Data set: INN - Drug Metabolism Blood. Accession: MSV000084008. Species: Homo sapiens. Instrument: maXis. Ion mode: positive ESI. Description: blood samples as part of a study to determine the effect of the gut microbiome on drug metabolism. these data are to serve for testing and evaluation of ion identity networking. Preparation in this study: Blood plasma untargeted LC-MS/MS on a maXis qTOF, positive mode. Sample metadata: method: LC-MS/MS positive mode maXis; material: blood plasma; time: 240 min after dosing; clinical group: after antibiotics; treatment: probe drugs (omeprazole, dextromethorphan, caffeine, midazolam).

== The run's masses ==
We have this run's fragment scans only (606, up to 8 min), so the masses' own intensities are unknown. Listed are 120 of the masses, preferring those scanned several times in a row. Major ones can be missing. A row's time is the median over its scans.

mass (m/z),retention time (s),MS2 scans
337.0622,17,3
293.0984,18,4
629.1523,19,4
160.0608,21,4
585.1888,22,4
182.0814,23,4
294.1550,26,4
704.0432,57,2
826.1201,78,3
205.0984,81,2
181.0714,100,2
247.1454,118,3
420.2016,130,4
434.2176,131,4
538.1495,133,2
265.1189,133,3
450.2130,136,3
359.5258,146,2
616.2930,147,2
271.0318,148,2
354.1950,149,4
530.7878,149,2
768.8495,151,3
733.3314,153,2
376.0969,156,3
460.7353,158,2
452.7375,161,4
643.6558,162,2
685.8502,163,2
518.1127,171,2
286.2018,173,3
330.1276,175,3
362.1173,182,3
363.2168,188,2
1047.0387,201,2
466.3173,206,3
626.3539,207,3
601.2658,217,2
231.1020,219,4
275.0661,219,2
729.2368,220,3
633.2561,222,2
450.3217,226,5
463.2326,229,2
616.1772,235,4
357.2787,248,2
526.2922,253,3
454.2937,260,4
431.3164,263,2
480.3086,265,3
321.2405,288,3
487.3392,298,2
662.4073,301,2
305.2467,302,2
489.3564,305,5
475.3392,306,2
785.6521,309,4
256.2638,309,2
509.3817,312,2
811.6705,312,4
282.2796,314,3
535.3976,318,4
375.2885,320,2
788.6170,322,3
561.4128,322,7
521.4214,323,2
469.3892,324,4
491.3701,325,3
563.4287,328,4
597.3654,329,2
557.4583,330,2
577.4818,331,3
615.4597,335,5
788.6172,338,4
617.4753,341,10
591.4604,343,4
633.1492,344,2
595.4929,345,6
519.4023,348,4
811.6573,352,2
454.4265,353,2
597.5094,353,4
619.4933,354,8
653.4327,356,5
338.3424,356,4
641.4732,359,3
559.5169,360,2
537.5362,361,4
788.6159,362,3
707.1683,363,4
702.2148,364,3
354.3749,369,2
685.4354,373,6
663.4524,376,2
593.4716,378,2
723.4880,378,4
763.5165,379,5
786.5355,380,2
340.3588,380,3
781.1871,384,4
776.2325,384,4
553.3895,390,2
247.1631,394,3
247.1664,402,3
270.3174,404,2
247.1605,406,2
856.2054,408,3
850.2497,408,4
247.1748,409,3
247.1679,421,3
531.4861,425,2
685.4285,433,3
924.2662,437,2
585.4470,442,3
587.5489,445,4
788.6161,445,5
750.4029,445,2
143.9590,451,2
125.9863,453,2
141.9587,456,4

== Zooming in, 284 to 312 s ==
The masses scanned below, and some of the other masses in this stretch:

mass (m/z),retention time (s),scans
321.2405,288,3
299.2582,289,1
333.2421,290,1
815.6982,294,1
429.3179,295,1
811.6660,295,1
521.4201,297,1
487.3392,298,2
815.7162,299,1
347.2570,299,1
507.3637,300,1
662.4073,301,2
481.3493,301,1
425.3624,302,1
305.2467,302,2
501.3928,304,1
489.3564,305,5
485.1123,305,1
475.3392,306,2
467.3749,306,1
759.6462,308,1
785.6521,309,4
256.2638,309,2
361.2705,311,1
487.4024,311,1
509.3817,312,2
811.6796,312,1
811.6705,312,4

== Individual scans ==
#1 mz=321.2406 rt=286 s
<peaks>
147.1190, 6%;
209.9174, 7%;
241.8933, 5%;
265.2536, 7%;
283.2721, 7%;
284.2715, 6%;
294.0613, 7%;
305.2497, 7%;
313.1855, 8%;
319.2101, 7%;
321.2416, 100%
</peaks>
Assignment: Best ion formula, uncertain: C20H33O3+. A better scan would help confirm this.

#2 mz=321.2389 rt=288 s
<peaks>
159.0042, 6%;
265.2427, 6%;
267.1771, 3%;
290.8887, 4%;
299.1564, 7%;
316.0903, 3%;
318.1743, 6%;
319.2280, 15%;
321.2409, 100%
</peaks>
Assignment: Best ion formula, uncertain: C20H33O3+. A better scan would help confirm this.

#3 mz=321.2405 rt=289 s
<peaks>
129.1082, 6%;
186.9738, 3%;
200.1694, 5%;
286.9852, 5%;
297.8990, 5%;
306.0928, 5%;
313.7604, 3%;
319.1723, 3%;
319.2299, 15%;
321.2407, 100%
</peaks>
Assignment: Ion formula C20H33O3+; adduct and structure open. A better scan would help confirm this.

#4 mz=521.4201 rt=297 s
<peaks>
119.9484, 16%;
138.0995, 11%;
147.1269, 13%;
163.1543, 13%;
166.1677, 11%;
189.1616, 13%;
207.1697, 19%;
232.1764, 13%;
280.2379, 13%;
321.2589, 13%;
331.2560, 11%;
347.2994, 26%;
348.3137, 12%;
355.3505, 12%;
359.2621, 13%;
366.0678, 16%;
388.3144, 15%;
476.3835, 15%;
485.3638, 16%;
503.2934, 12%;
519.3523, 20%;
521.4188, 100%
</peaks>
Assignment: Best ion formula, uncertain: C32H57O5+. A better scan would help confirm this. Some main peaks are unassigned, so the spectrum may be mixed.

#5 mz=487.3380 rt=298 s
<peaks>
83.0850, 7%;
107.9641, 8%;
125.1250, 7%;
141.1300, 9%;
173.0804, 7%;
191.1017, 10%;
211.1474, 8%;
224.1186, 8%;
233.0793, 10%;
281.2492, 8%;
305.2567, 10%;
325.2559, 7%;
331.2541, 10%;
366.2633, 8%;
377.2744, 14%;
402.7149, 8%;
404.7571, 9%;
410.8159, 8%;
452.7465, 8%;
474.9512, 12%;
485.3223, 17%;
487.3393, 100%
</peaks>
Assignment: Best ion formula, uncertain: C28H48NaO5+. Another ion of the same compound would help confirm this.

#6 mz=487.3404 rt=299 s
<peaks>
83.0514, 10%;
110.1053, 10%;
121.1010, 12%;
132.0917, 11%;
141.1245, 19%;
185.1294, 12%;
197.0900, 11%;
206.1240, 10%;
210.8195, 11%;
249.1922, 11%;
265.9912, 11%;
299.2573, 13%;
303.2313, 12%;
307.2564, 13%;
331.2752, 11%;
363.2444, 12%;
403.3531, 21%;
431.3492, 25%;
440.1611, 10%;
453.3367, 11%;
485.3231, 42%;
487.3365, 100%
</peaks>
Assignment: Best ion formula, uncertain: C28H48NaO5+. Another ion of the same compound would help confirm this.

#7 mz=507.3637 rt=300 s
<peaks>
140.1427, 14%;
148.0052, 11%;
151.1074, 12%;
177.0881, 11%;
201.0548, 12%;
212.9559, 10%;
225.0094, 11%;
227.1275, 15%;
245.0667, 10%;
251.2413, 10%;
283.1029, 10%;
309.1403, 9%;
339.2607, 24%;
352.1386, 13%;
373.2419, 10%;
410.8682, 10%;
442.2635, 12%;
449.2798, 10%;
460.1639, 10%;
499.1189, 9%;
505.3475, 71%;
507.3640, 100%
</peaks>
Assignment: Best ion formula, uncertain: C28H52NaO6+. A better scan would help confirm this.

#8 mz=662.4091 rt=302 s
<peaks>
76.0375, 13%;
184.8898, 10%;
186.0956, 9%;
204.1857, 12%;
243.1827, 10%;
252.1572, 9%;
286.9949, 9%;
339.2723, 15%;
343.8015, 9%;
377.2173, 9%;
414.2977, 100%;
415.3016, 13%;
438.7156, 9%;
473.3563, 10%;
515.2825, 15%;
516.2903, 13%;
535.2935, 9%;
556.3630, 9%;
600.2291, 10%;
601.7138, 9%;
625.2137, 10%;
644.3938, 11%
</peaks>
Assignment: Losses from the precursor: H2O to 644.3938. By mass alone: 76.0375 C2H6NO2+.

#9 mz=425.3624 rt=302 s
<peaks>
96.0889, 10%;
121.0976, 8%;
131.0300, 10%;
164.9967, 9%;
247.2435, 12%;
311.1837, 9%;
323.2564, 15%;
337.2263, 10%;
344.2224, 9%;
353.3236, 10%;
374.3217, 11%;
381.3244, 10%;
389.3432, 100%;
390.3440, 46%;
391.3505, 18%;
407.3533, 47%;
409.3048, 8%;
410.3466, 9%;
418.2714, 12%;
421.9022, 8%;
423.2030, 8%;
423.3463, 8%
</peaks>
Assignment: Best ion formula, uncertain: C26H49O4+. (p = 0.72).
Peak formulas, by exact mass: 407.3533 C26H47O3+ (H2O lost) | 389.3432 C26H45O2+ (2 H2O lost) | 353.3236 C26H41+ | 323.2564 C20H35O3+ | 247.2435 C18H31+

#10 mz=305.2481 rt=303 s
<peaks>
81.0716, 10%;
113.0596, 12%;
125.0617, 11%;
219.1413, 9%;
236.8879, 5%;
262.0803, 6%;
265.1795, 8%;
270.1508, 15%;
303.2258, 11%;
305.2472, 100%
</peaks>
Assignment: Ion formula C20H33O2+; adduct and structure open. A better scan would help confirm this.

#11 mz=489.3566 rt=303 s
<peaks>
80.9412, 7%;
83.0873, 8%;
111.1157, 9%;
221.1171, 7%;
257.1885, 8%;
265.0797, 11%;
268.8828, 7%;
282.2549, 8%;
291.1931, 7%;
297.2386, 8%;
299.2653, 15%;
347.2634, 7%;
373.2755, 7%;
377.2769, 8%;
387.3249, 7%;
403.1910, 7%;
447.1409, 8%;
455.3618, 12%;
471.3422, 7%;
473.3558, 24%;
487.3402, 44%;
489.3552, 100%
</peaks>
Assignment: Best ion formula, uncertain: C30H49O5+. A better scan would help confirm this.

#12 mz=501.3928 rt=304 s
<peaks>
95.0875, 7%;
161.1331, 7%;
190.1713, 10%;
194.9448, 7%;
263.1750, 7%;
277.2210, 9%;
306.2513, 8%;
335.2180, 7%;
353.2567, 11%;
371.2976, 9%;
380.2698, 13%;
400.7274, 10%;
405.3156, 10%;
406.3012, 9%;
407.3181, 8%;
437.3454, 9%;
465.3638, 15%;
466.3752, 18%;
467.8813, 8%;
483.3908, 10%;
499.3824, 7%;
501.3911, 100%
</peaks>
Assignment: Best ion formula, uncertain: C32H53O4+. A better scan would help confirm this.

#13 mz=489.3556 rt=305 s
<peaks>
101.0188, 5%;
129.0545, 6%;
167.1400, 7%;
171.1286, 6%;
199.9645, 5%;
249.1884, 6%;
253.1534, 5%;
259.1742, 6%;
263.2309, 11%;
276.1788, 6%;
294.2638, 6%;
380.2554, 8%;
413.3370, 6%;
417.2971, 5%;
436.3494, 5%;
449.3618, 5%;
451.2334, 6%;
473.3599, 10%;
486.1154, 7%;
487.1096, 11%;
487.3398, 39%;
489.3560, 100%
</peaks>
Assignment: Ion formula C30H49O5+; adduct and structure open. A better scan would help confirm this.

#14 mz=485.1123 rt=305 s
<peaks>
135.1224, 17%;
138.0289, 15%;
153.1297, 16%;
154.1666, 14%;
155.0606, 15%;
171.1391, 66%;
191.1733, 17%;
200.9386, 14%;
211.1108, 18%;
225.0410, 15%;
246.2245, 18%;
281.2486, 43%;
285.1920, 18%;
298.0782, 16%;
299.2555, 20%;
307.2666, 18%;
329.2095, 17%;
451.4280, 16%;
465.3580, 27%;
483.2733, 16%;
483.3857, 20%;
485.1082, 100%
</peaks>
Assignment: Best ion formula, uncertain: C23H21F3N2NaO3S+. Another ion of the same compound would help confirm this. Some main peaks are unassigned, so the spectrum may be mixed.

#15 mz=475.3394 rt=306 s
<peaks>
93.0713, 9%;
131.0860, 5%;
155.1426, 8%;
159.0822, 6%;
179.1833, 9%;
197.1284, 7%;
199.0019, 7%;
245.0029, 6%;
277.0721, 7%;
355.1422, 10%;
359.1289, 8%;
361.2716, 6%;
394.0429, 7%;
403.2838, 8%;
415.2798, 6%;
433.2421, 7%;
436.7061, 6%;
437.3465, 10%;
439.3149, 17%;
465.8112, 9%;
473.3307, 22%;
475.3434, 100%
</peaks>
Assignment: Best ion formula, uncertain: C29H47O5+. A better scan would help confirm this.

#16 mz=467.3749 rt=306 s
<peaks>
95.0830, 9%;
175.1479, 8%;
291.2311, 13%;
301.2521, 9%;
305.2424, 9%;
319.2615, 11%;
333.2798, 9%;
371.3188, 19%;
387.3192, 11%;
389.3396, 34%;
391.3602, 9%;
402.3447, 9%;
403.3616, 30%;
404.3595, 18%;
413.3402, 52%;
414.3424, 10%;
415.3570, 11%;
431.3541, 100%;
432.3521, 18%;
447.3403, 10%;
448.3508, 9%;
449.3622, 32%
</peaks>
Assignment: Best ion formula, uncertain: C28H51O5+. (p = 0.55).
Peak formulas, by exact mass: 449.3622 C28H49O4+ (H2O lost) | 431.3541 C28H47O3+ (2 H2O lost) | 413.3402 C28H45O2+ (3 H2O lost) | 403.3616 C27H47O2+ (CH2O2 + H2O lost) | 391.3602 C26H47O2+ (C2H4O3 lost) | 389.3396 C26H45O2+ (C2H6O3 lost) | 371.3188 C22H43O4+ (C6H8O lost) | 333.2798 C22H37O2+ | 319.2615 C21H35O2+ | 291.2311 C19H31O2+ | 175.1479 C13H19+

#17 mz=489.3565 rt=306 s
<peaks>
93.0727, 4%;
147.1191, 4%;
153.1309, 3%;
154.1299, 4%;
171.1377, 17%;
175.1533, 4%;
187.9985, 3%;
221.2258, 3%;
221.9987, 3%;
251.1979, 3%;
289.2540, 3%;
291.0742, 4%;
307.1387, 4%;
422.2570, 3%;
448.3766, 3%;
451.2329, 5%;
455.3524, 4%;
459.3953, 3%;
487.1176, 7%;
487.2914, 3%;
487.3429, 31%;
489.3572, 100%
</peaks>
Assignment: Ion formula C30H49O5+; adduct and structure open. A better scan would help confirm this.

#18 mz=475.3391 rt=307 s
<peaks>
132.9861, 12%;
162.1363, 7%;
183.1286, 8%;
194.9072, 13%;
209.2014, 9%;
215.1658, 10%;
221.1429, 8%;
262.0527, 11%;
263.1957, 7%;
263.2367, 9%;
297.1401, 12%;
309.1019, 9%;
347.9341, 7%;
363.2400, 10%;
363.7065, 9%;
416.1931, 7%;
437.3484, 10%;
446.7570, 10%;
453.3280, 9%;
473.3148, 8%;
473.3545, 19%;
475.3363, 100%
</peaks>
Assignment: Best ion formula, uncertain: C29H47O5+. A better scan would help confirm this.

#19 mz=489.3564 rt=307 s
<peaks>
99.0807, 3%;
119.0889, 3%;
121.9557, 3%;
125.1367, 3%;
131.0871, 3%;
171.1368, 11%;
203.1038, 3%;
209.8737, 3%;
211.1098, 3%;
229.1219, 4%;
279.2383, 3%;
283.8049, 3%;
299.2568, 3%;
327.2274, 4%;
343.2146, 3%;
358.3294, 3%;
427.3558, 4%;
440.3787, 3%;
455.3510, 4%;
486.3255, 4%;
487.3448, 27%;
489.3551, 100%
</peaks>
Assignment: Ion formula C30H49O5+; adduct and structure open. A better scan would help confirm this.

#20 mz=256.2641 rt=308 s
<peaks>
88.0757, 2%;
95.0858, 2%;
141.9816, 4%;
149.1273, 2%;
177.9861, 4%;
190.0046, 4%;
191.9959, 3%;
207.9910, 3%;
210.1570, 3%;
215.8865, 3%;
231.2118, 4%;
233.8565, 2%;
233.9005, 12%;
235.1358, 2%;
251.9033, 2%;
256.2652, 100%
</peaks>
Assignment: Best ion formula, uncertain: C16H34NO+. A better scan would help confirm this.

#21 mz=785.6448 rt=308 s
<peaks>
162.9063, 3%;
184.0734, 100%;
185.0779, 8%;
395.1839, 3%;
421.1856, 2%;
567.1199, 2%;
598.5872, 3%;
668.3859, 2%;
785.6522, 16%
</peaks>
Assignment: Ion C45H90N2O6P+, likely [M+H]+ of C45H89N2O6P; structure open. A better scan would help confirm this. (p = 0.88).
Peak formulas, by exact mass: 785.6522 precursor | 184.0734 C5H15NO4P+

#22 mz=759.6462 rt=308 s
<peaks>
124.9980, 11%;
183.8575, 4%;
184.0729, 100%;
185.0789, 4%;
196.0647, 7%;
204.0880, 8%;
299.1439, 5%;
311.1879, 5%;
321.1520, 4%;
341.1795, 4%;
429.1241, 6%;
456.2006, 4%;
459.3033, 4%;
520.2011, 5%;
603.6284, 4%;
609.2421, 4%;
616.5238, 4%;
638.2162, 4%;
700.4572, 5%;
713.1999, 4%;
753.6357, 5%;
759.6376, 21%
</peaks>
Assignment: Ion C43H88N2O6P+, likely [M+H]+ of C43H87N2O6P; structure open. A better scan would help confirm this. (p = 0.82).
Peak formulas, by exact mass: 759.6376 precursor | 184.0729 C5H15NO4P+

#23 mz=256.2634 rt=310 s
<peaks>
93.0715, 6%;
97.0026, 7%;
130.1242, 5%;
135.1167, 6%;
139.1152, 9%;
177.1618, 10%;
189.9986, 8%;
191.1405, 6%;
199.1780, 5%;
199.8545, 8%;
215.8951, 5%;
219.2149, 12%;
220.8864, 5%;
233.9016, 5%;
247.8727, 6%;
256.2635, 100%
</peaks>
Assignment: Best ion formula, uncertain: C16H34NO+. A better scan would help confirm this.

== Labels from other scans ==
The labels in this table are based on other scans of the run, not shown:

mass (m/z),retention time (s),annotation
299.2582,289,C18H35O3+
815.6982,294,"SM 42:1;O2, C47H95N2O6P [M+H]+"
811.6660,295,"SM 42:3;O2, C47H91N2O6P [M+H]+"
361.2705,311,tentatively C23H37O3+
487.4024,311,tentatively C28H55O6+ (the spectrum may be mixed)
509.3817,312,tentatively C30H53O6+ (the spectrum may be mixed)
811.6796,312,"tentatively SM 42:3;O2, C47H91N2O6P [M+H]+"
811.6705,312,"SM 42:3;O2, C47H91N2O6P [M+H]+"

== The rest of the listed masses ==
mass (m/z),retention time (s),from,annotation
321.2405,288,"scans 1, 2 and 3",tentatively C20H33O3+
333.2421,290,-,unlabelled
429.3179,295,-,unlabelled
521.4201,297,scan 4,tentatively C32H57O5+ (the spectrum may be mixed)
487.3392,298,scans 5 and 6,tentatively C28H48NaO5+
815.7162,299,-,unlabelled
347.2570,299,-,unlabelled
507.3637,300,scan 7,tentatively C28H52NaO6+
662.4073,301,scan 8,unlabelled
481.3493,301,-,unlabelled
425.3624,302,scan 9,tentatively C26H49O4+
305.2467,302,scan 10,probably C20H33O2+
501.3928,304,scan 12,tentatively C32H53O4+
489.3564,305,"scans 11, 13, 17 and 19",tentatively C30H49O5+
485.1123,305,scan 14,tentatively C23H21F3N2NaO3S+ (the spectrum may be mixed)
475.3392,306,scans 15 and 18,tentatively C29H47O5+
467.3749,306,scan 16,tentatively C28H51O5+
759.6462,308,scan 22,probably C43H87N2O6P [M+H]+
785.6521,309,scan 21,probably C45H89N2O6P [M+H]+
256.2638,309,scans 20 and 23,tentatively C16H34NO+